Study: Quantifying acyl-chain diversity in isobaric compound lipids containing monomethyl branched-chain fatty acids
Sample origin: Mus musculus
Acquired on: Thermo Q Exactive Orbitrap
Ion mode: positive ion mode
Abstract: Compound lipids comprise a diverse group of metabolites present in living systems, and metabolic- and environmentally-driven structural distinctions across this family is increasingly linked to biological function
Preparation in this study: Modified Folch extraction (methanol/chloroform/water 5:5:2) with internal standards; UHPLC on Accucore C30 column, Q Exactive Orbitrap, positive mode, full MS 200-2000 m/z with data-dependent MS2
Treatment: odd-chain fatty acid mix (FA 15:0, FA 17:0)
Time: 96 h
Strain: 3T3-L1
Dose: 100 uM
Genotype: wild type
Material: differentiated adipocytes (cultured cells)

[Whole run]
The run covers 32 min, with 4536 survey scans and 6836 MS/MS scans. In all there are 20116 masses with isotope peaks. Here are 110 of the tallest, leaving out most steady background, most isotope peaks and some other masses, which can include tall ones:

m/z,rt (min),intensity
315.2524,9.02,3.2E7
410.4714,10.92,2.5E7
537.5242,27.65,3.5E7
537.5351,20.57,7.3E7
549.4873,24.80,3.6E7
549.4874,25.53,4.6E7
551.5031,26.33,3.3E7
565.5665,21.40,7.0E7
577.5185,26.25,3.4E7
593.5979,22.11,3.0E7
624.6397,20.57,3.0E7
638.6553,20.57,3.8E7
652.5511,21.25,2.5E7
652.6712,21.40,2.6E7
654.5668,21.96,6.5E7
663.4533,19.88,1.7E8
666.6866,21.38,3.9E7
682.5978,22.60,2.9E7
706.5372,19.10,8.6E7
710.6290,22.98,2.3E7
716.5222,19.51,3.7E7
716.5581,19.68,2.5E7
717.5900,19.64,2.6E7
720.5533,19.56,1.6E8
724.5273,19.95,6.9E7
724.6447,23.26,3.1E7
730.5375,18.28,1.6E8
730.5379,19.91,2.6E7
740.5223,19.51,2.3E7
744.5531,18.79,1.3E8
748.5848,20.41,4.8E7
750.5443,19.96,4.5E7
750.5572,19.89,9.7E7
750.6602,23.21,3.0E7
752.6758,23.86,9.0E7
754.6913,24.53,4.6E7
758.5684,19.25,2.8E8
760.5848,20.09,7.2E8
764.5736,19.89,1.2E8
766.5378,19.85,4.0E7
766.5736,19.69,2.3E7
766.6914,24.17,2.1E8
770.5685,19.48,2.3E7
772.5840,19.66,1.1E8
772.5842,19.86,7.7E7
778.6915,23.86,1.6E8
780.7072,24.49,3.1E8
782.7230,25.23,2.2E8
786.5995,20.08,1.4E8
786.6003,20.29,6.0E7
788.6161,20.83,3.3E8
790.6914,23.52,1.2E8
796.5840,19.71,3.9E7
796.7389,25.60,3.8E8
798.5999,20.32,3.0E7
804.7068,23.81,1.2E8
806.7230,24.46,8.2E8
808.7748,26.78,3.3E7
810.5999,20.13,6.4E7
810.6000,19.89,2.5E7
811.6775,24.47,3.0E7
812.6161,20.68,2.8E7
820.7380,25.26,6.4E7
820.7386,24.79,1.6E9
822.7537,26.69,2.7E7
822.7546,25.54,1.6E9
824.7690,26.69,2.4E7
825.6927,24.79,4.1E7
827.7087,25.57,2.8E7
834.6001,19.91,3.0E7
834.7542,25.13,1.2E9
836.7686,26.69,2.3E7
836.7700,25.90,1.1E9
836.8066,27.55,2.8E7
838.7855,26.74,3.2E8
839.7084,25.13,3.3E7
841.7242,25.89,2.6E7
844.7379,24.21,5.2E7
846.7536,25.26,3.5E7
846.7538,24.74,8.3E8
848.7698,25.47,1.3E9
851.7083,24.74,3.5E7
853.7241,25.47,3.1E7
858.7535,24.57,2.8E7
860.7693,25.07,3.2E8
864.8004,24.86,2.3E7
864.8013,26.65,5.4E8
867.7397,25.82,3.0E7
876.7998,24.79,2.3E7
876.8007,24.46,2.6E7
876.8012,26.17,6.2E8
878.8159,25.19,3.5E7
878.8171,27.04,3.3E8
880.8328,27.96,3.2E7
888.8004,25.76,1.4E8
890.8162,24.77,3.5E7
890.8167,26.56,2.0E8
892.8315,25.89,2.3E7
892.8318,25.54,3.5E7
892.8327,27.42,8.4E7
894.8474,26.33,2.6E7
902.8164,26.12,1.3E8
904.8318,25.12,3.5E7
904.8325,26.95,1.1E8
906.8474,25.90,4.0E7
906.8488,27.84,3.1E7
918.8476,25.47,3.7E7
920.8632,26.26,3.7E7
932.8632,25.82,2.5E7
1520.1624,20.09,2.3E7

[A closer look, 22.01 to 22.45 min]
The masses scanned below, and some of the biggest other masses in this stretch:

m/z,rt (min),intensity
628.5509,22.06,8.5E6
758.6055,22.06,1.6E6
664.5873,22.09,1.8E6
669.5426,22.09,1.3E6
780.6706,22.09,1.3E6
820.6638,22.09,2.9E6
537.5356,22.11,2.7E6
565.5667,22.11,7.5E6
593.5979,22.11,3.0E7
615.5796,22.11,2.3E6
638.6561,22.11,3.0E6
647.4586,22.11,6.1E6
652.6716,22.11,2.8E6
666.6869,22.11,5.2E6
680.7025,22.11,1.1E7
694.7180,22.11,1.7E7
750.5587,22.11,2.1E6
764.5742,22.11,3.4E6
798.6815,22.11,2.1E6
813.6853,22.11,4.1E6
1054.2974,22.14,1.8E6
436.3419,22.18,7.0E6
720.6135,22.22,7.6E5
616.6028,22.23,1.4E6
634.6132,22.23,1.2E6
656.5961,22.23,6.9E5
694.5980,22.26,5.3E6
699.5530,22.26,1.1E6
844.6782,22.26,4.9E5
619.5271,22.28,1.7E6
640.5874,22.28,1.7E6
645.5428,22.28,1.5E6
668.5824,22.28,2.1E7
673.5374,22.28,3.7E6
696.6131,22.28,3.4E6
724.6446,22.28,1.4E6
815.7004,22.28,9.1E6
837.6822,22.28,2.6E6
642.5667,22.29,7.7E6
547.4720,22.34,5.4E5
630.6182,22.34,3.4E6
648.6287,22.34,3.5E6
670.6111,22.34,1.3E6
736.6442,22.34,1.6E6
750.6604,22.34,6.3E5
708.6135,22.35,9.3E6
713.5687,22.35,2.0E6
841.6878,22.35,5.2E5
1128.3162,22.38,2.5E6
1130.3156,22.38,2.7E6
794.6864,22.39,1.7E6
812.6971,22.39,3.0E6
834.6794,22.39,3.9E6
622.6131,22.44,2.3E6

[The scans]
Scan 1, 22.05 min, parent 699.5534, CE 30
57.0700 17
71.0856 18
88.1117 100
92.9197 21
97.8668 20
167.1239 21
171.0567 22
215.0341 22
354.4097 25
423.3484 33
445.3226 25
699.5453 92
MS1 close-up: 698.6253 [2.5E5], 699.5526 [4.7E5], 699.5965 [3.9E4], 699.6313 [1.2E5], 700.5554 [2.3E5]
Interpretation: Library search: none. No formula scored well. Low-mass fragments fit 88.1117 C5H14N+, 71.0856 C5H11+, 57.0700 C4H9+.

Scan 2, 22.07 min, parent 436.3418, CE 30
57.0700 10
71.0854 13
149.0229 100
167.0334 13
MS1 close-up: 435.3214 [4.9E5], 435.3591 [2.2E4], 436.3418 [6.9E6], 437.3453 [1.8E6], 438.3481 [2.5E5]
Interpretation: Likely formula C26H42O4 ([M+NH4]+, ion C26H46NO4+). (p = 0.93). Likely class: Benzene and substituted derivatives.
Fragment ions: 57.0700 C4H9+ | 71.0854 C5H11+ | 149.0229 C8H5O3+ | 167.0334 C8H7O4+
Candidates for C26H42O4 [M+NH4]+, with the chance of each: Dinonyl phthalate, CCCCCCCCCOC(=O)c1ccccc1C(=O)OCCCCCCCCC 0.11 | Octyl decyl phthalate, CCCCCCCCCCOC(=O)c1ccccc1C(=O)OCCCCCCCC 0.05 | 1-O-heptyl 2-O-undecyl benzene-1,2-dicarboxylate, CCCCCCCCCCCOC(=O)c1ccccc1C(=O)OCCCCCCC 0.04 | bis(2-ethylheptyl) benzene-1,2-dicarboxylate, CCCCCC(CC)COC(=O)c1ccccc1C(=O)OCC(CC)CCCCC 0.03 | other 0.77

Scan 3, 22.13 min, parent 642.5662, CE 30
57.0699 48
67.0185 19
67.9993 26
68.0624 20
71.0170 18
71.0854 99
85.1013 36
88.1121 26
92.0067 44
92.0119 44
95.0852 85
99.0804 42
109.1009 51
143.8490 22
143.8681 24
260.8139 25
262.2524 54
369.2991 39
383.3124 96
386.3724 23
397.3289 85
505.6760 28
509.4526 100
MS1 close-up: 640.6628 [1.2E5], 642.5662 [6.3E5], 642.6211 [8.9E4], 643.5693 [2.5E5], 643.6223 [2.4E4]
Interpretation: Ion formula C38H76NO6+; adduct and structure open. (p = 1.00).
Fragment ions: 57.0699 C4H9+ | 67.0185 C4H3O+ | 71.0854 C5H11+ | 85.1013 C6H13+ | 95.0852 C7H11+ | 99.0804 C6H11O+ | 109.1009 C8H13+ | 262.2524 C18H32N+ | 369.2991 C22H41O4+ | 397.3289 C24H45O4+

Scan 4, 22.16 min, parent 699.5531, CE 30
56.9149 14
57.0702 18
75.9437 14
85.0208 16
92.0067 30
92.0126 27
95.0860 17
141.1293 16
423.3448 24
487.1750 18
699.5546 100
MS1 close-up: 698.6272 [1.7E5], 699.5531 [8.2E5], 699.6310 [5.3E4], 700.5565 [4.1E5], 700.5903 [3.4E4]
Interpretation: Ion formula C42H76NaO6+; adduct and structure open. This scan alone may not settle the call.

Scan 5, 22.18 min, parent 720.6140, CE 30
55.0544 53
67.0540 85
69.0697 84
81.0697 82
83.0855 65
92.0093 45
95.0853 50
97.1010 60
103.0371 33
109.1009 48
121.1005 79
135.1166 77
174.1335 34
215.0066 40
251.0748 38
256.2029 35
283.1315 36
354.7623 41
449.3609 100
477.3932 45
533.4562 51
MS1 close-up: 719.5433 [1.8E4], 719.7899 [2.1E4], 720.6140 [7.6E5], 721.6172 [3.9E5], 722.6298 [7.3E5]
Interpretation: Tentative composition C44H82NO6+.
Fragment ions: 55.0544 C4H7+ | 67.0540 C5H7+ | 69.0697 C5H9+ | 81.0697 C6H9+ | 83.0855 C6H11+ | 95.0853 C7H11+ | 97.1010 C7H13+ | 109.1009 C8H13+ | 121.1005 C9H13+ | 135.1166 C10H15+ | 283.1315 C18H19O3+ | 449.3609 C28H49O4+ | 477.3932 C30H53O4+ | 533.4562 C34H61O4+

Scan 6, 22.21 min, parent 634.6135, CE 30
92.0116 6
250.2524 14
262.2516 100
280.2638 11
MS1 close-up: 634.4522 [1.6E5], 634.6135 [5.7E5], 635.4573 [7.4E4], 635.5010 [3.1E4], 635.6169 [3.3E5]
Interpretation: A weak lead: Cer 41:2;O2, C41H79NO3, [M+H]+. (p = 0.65).
Fragment ions: 250.2524 C17H32N+ | 262.2516 C18H32N+ | 280.2638 C18H34NO+

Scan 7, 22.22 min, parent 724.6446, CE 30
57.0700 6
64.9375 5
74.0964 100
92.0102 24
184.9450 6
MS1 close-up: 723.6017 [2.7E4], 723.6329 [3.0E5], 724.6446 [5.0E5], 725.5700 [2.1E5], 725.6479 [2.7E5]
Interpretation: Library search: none. Tentative formulas, best first: C44H86NO6+, score 0.84. Low-mass fragments fit 74.0964 C4H12N+, 57.0700 C4H9+.

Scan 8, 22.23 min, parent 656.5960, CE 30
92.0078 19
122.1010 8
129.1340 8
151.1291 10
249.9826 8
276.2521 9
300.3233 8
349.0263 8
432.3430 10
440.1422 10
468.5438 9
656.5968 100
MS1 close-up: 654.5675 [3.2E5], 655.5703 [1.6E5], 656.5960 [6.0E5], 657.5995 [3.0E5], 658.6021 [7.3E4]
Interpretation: Appears at about the same time as scan 6, and the two masses fit one molecule, C41H79NO3, as [M+H]+ there and [M+Na]+ here. That would make the ion C41H79NNaO3+.

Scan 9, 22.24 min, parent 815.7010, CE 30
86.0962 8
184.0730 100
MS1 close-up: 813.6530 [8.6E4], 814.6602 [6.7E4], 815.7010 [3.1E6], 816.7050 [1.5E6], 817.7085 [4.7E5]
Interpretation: Level 3: SM 42:1;O2 | C47H95N2O6P | [M+H]+.
Fragment ions: 86.0962 C5H12N+ | 184.0730 C5H15NO4P+

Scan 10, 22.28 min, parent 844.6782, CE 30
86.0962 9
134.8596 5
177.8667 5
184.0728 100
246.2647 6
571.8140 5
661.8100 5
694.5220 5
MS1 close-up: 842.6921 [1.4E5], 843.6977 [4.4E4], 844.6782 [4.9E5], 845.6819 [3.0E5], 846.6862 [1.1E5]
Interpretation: phosphatidylcholine; PC 40:1; C48H94NO8P; [M+H]+.
Fragment ions: 86.0962 C5H12N+ | 184.0728 C5H15NO4P+

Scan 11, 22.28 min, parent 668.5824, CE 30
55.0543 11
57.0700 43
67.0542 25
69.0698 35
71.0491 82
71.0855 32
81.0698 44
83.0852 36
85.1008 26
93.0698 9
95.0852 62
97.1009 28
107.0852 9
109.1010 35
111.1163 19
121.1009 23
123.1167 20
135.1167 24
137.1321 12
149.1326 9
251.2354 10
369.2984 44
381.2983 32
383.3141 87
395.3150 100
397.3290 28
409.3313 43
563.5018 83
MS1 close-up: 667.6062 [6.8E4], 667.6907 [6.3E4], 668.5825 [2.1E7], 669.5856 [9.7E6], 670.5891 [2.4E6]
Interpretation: Likely formula C40H74O6 ([M+NH4]+, ion C40H78NO6+). (p = 0.97).
Fragment ions: 55.0543 C4H7+ | 57.0700 C4H9+ | 67.0542 C5H7+ | 69.0698 C5H9+ | 71.0491 C4H7O+ | 71.0855 C5H11+ | 81.0698 C6H9+ | 83.0852 C6H11+ | 85.1008 C6H13+ | 93.0698 C7H9+ | 95.0852 C7H11+ | 97.1009 C7H13+ | 107.0852 C8H11+ | 109.1010 C8H13+ | 111.1163 C8H15+ | 121.1009 C9H13+ | 123.1167 C9H15+ | 135.1167 C10H15+ | 137.1321 C10H17+ | 149.1326 C11H17+ | 251.2354 C17H31O+ | 369.2984 C22H41O4+ | 381.2983 C23H41O4+ | 383.3141 C23H43O4+ | 395.3150 C24H43O4+ | 397.3290 C24H45O4+ | 409.3313 C25H45O4+ | 563.5018 C36H67O4+

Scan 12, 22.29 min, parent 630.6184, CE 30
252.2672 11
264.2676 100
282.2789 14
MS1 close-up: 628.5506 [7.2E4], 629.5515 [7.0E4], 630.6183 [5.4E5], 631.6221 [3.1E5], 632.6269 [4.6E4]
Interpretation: Level 3: Cer 18:1;O2/24:1 | C42H81NO3 | [M+H-H2O]+.
Fragment ions: 252.2672 C17H34N+ | 264.2676 C18H34N+ | 282.2789 C18H36NO+

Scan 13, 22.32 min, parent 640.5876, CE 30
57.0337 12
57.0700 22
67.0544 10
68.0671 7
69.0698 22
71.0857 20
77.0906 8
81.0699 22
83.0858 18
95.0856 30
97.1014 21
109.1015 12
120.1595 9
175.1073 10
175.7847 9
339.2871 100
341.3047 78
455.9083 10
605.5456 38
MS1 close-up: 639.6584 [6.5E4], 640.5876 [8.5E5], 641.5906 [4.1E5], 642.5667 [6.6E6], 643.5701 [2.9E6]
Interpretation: diacylglycerol; DG 18:0_18:1; C39H74O5; [M+NH4]+.
Fragment ions: 57.0337 C3H5O+ | 57.0700 C4H9+ | 67.0544 C5H7+ | 69.0698 C5H9+ | 71.0857 C5H11+ | 81.0699 C6H9+ | 83.0858 C6H11+ | 95.0856 C7H11+ | 97.1014 C7H13+ | 109.1015 C8H13+ | 341.3047 C21H41O3+

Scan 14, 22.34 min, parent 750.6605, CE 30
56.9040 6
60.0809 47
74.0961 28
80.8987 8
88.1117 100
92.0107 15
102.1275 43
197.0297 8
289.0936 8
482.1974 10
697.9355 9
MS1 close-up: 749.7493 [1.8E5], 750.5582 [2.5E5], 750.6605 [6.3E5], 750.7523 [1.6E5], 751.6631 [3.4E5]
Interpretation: The ion is best explained as C46H88NO6+.

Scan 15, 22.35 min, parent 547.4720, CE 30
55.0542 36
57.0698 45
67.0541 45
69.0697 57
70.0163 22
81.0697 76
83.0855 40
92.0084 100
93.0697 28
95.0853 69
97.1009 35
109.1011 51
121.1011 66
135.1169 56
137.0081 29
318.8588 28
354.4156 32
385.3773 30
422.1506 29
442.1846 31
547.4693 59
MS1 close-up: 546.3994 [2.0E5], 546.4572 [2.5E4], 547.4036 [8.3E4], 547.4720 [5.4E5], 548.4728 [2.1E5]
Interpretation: Ion formula C35H63O4+; adduct and structure open. (p = 0.97). Likely class: Glycerolipids.
Fragment ions: 55.0542 C4H7+ | 57.0698 C4H9+ | 67.0541 C5H7+ | 69.0697 C5H9+ | 81.0697 C6H9+ | 83.0855 C6H11+ | 93.0697 C7H9+ | 95.0853 C7H11+ | 97.1009 C7H13+ | 109.1011 C8H13+ | 121.1011 C9H13+ | 135.1169 C10H15+ | 547.4693 C35H63O4+ (precursor)

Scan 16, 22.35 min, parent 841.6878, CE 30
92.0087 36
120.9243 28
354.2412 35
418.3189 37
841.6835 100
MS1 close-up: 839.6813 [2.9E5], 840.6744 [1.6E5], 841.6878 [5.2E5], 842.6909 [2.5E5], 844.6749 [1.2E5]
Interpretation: Tentative composition C51H94NaO7+. Another ion of the same compound would help confirm this.

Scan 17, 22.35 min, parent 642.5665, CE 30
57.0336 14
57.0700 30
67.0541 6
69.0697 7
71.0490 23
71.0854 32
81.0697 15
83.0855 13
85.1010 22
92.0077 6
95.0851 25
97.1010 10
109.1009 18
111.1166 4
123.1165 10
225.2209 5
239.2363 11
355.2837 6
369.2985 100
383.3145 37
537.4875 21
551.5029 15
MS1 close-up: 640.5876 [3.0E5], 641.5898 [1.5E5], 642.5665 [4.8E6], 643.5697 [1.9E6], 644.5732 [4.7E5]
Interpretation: Likely formula C38H72O6 ([M+NH4]+, ion C38H76NO6+). (p = 0.99).
Fragment ions: 57.0336 C3H5O+ | 57.0700 C4H9+ | 67.0541 C5H7+ | 69.0697 C5H9+ | 71.0490 C4H7O+ | 71.0854 C5H11+ | 81.0697 C6H9+ | 83.0855 C6H11+ | 85.1010 C6H13+ | 95.0851 C7H11+ | 97.1010 C7H13+ | 109.1009 C8H13+ | 111.1166 C8H15+ | 123.1165 C9H15+ | 225.2209 C15H29O+ | 239.2363 C16H31O+ | 355.2837 C21H39O4+ | 369.2985 C22H41O4+ | 383.3145 C23H43O4+ | 537.4875 C34H65O4+ | 551.5029 C35H67O4+ loss of C3H9NO2

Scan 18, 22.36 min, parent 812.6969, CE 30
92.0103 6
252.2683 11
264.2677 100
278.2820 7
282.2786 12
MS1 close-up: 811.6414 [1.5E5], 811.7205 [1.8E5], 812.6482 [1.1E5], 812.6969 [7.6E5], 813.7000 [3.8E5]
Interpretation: hexosylceramide; HexCer 18:1;O2/24:0; C48H93NO8; [M+H]+. Double-bond positions are not determined.
Fragment ions: 252.2683 C17H34N+ | 264.2677 C18H34N+ | 282.2786 C18H36NO+

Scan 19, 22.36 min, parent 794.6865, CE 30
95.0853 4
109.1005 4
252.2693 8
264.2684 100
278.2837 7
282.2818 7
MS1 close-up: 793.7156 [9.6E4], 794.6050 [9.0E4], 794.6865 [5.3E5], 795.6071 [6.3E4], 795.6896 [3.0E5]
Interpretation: Likely formula C48H93NO8 ([M+H-H2O]+, ion C48H92NO7+). (p = 0.94).
Fragment ions: 95.0853 C7H11+ | 109.1005 C8H13+ | 264.2684 C18H34N+ | 278.2837 C19H36N+

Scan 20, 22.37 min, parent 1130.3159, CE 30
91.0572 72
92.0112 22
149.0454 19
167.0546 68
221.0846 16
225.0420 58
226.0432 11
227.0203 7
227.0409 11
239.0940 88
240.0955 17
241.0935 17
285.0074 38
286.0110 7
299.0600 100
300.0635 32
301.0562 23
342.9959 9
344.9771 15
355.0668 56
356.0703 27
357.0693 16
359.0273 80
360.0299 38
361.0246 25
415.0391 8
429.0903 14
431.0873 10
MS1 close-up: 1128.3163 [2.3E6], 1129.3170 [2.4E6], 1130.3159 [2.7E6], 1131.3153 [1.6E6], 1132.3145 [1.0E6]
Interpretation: Reads as siloxane background ion. (p = 0.95)

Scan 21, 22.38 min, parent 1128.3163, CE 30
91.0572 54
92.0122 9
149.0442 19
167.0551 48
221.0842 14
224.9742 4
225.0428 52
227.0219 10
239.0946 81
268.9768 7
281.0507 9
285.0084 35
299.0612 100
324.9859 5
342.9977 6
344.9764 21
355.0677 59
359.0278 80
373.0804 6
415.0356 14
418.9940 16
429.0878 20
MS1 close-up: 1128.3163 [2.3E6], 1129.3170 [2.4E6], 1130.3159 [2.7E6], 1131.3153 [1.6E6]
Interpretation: Reads as siloxane background ion. (p = 0.95)

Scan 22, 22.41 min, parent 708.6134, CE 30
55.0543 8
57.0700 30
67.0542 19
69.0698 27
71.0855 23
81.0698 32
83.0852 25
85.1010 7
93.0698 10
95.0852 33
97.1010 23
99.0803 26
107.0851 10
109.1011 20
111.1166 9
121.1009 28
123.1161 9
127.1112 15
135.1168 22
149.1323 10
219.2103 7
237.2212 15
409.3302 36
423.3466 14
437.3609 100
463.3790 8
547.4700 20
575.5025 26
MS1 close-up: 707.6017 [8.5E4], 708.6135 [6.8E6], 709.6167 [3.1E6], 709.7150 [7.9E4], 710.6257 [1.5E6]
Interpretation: Level 3: TG 40:2 | C43H78O6 | [M+NH4]+. Sum composition; the individual chains are not resolved.
Fragment ions: 55.0543 C4H7+ | 57.0700 C4H9+ | 67.0542 C5H7+ | 69.0698 C5H9+ | 71.0855 C5H11+ | 81.0698 C6H9+ | 83.0852 C6H11+ | 85.1010 C6H13+ | 93.0698 C7H9+ | 95.0852 C7H11+ | 97.1010 C7H13+ | 99.0803 C6H11O+ | 107.0851 C8H11+ | 109.1011 C8H13+ | 111.1166 C8H15+ | 121.1009 C9H13+ | 123.1161 C9H15+ | 127.1112 C8H15O+ | 135.1168 C10H15+ | 149.1323 C11H17+ | 219.2103 C16H27+ | 237.2212 C16H29O+ | 409.3302 C25H45O4+ | 423.3466 C26H47O4+ | 437.3609 C27H49O4+ | 547.4700 C35H63O4+ | 575.5025 C37H67O4+

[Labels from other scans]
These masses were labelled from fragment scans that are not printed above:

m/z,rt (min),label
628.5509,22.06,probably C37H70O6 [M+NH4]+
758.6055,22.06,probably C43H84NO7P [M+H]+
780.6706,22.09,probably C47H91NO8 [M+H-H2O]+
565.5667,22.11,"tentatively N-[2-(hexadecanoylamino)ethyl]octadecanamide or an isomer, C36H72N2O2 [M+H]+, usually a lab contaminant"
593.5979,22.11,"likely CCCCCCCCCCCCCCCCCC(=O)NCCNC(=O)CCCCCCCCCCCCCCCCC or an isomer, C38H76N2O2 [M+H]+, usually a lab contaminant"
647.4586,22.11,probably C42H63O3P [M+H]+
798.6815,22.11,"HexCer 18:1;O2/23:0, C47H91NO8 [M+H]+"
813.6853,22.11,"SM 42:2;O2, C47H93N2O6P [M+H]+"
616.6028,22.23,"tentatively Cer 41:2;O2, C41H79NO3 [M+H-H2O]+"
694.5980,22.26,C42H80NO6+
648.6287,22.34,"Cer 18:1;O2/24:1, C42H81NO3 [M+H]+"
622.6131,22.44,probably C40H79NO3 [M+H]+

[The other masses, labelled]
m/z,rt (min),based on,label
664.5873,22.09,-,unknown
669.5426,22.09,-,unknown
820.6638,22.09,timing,probably [M+Na]+ of the molecule that gives 798.6815 (HexCer 18:1;O2/23:0)
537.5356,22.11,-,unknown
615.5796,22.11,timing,"probably [M+Na]+ of the molecule that gives 593.5979 (C38H76N2O2), usually a lab contaminant"
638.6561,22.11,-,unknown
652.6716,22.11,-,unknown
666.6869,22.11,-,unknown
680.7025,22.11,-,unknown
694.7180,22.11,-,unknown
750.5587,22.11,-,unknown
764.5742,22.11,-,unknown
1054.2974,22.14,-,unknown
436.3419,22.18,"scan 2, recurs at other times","probably C26H42O4 [M+NH4]+ (perhaps background, or a peak's tail)"
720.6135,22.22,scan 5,tentatively C44H82NO6+
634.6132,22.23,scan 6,"tentatively Cer 41:2;O2, C41H79NO3 [M+H]+"
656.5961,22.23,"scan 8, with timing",probably [M+Na]+ of the molecule that gives 634.6132 (tentatively Cer 41:2;O2)
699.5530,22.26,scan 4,probably C42H76NaO6+
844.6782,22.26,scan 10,"PC 40:1, C48H94NO8P [M+H]+"
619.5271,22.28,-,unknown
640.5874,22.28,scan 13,"DG 18:0_18:1, C39H74O5 [M+NH4]+"
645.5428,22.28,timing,probably [M+Na]+ of the molecule that gives 640.5874 (DG 18:0_18:1)
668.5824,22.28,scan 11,probably C40H74O6 [M+NH4]+
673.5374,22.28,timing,probably [M+Na]+ of the molecule that gives 668.5824 (C40H74O6)
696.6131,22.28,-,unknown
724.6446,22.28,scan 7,unknown
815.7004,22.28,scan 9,"SM 42:1;O2, C47H95N2O6P [M+H]+"
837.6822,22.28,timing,probably [M+Na]+ of the molecule that gives 815.7004 (SM 42:1;O2)
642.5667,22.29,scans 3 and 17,probably C38H72O6 [M+NH4]+
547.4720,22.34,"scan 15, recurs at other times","C35H63O4+ (perhaps background, or a peak's tail)"
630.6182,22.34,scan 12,"Cer 18:1;O2/24:1, C42H81NO3 [M+H-H2O]+"
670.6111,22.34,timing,probably [M+Na]+ of the molecule that gives 648.6287 (Cer 18:1;O2/24:1)
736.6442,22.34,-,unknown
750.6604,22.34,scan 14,C46H88NO6+
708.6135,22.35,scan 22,"TG 40:2, C43H78O6 [M+NH4]+"
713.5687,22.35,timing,probably [M+Na]+ of the molecule that gives 708.6135 (TG 40:2)
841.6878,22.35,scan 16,tentatively C51H94NaO7+
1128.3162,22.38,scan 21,probably a siloxane background ion
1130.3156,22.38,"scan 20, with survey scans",probably an isotope peak of 1128.3162
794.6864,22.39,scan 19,probably C48H93NO8 [M+H-H2O]+
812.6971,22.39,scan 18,"HexCer 18:1;O2/24:0, C48H93NO8 [M+H]+"
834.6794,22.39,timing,probably [M+Na]+ of the molecule that gives 812.6971 (HexCer 18:1;O2/24:0)

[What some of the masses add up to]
- At 22.11 min, 2 masses probably come from one molecule, likely CCCCCCCCCCCCCCCCCC(=O)NCCNC(=O)CCCCCCCCCCCCCCCCC or an isomer (C38H76N2O2), usually a lab contaminant: 593.5979 [M+H]+ and 615.5796 [M+Na]+.
- At 22.11 min, 2 masses probably come from one molecule, HexCer 18:1;O2/23:0 (C47H91NO8): 798.6815 [M+H]+ and 820.6638 [M+Na]+.
- At 22.23 min, 2 masses probably come from one molecule, tentatively Cer 41:2;O2 (C41H79NO3): 634.6132 [M+H]+ and 656.5961 [M+Na]+.
- At 22.28 min, 2 masses probably come from one molecule, SM 42:1;O2 (C47H95N2O6P): 815.7004 [M+H]+ and 837.6822 [M+Na]+.
- At 22.28 min, 2 masses probably come from one molecule, DG 18:0_18:1 (C39H74O5): 640.5874 [M+NH4]+ and 645.5428 [M+Na]+.
- At 22.28 min, 2 masses probably come from one molecule, C40H74O6: 668.5824 [M+NH4]+ and 673.5374 [M+Na]+.
- At 22.34 min, 2 masses probably come from one molecule, Cer 18:1;O2/24:1 (C42H81NO3): 648.6287 [M+H]+ and 670.6111 [M+Na]+.
- At 22.35 min, 2 masses probably come from one molecule, TG 40:2 (C43H78O6): 708.6135 [M+NH4]+ and 713.5687 [M+Na]+.
- At 22.39 min, 2 masses probably come from one molecule, HexCer 18:1;O2/24:0 (C48H93NO8): 812.6971 [M+H]+ and 834.6794 [M+Na]+.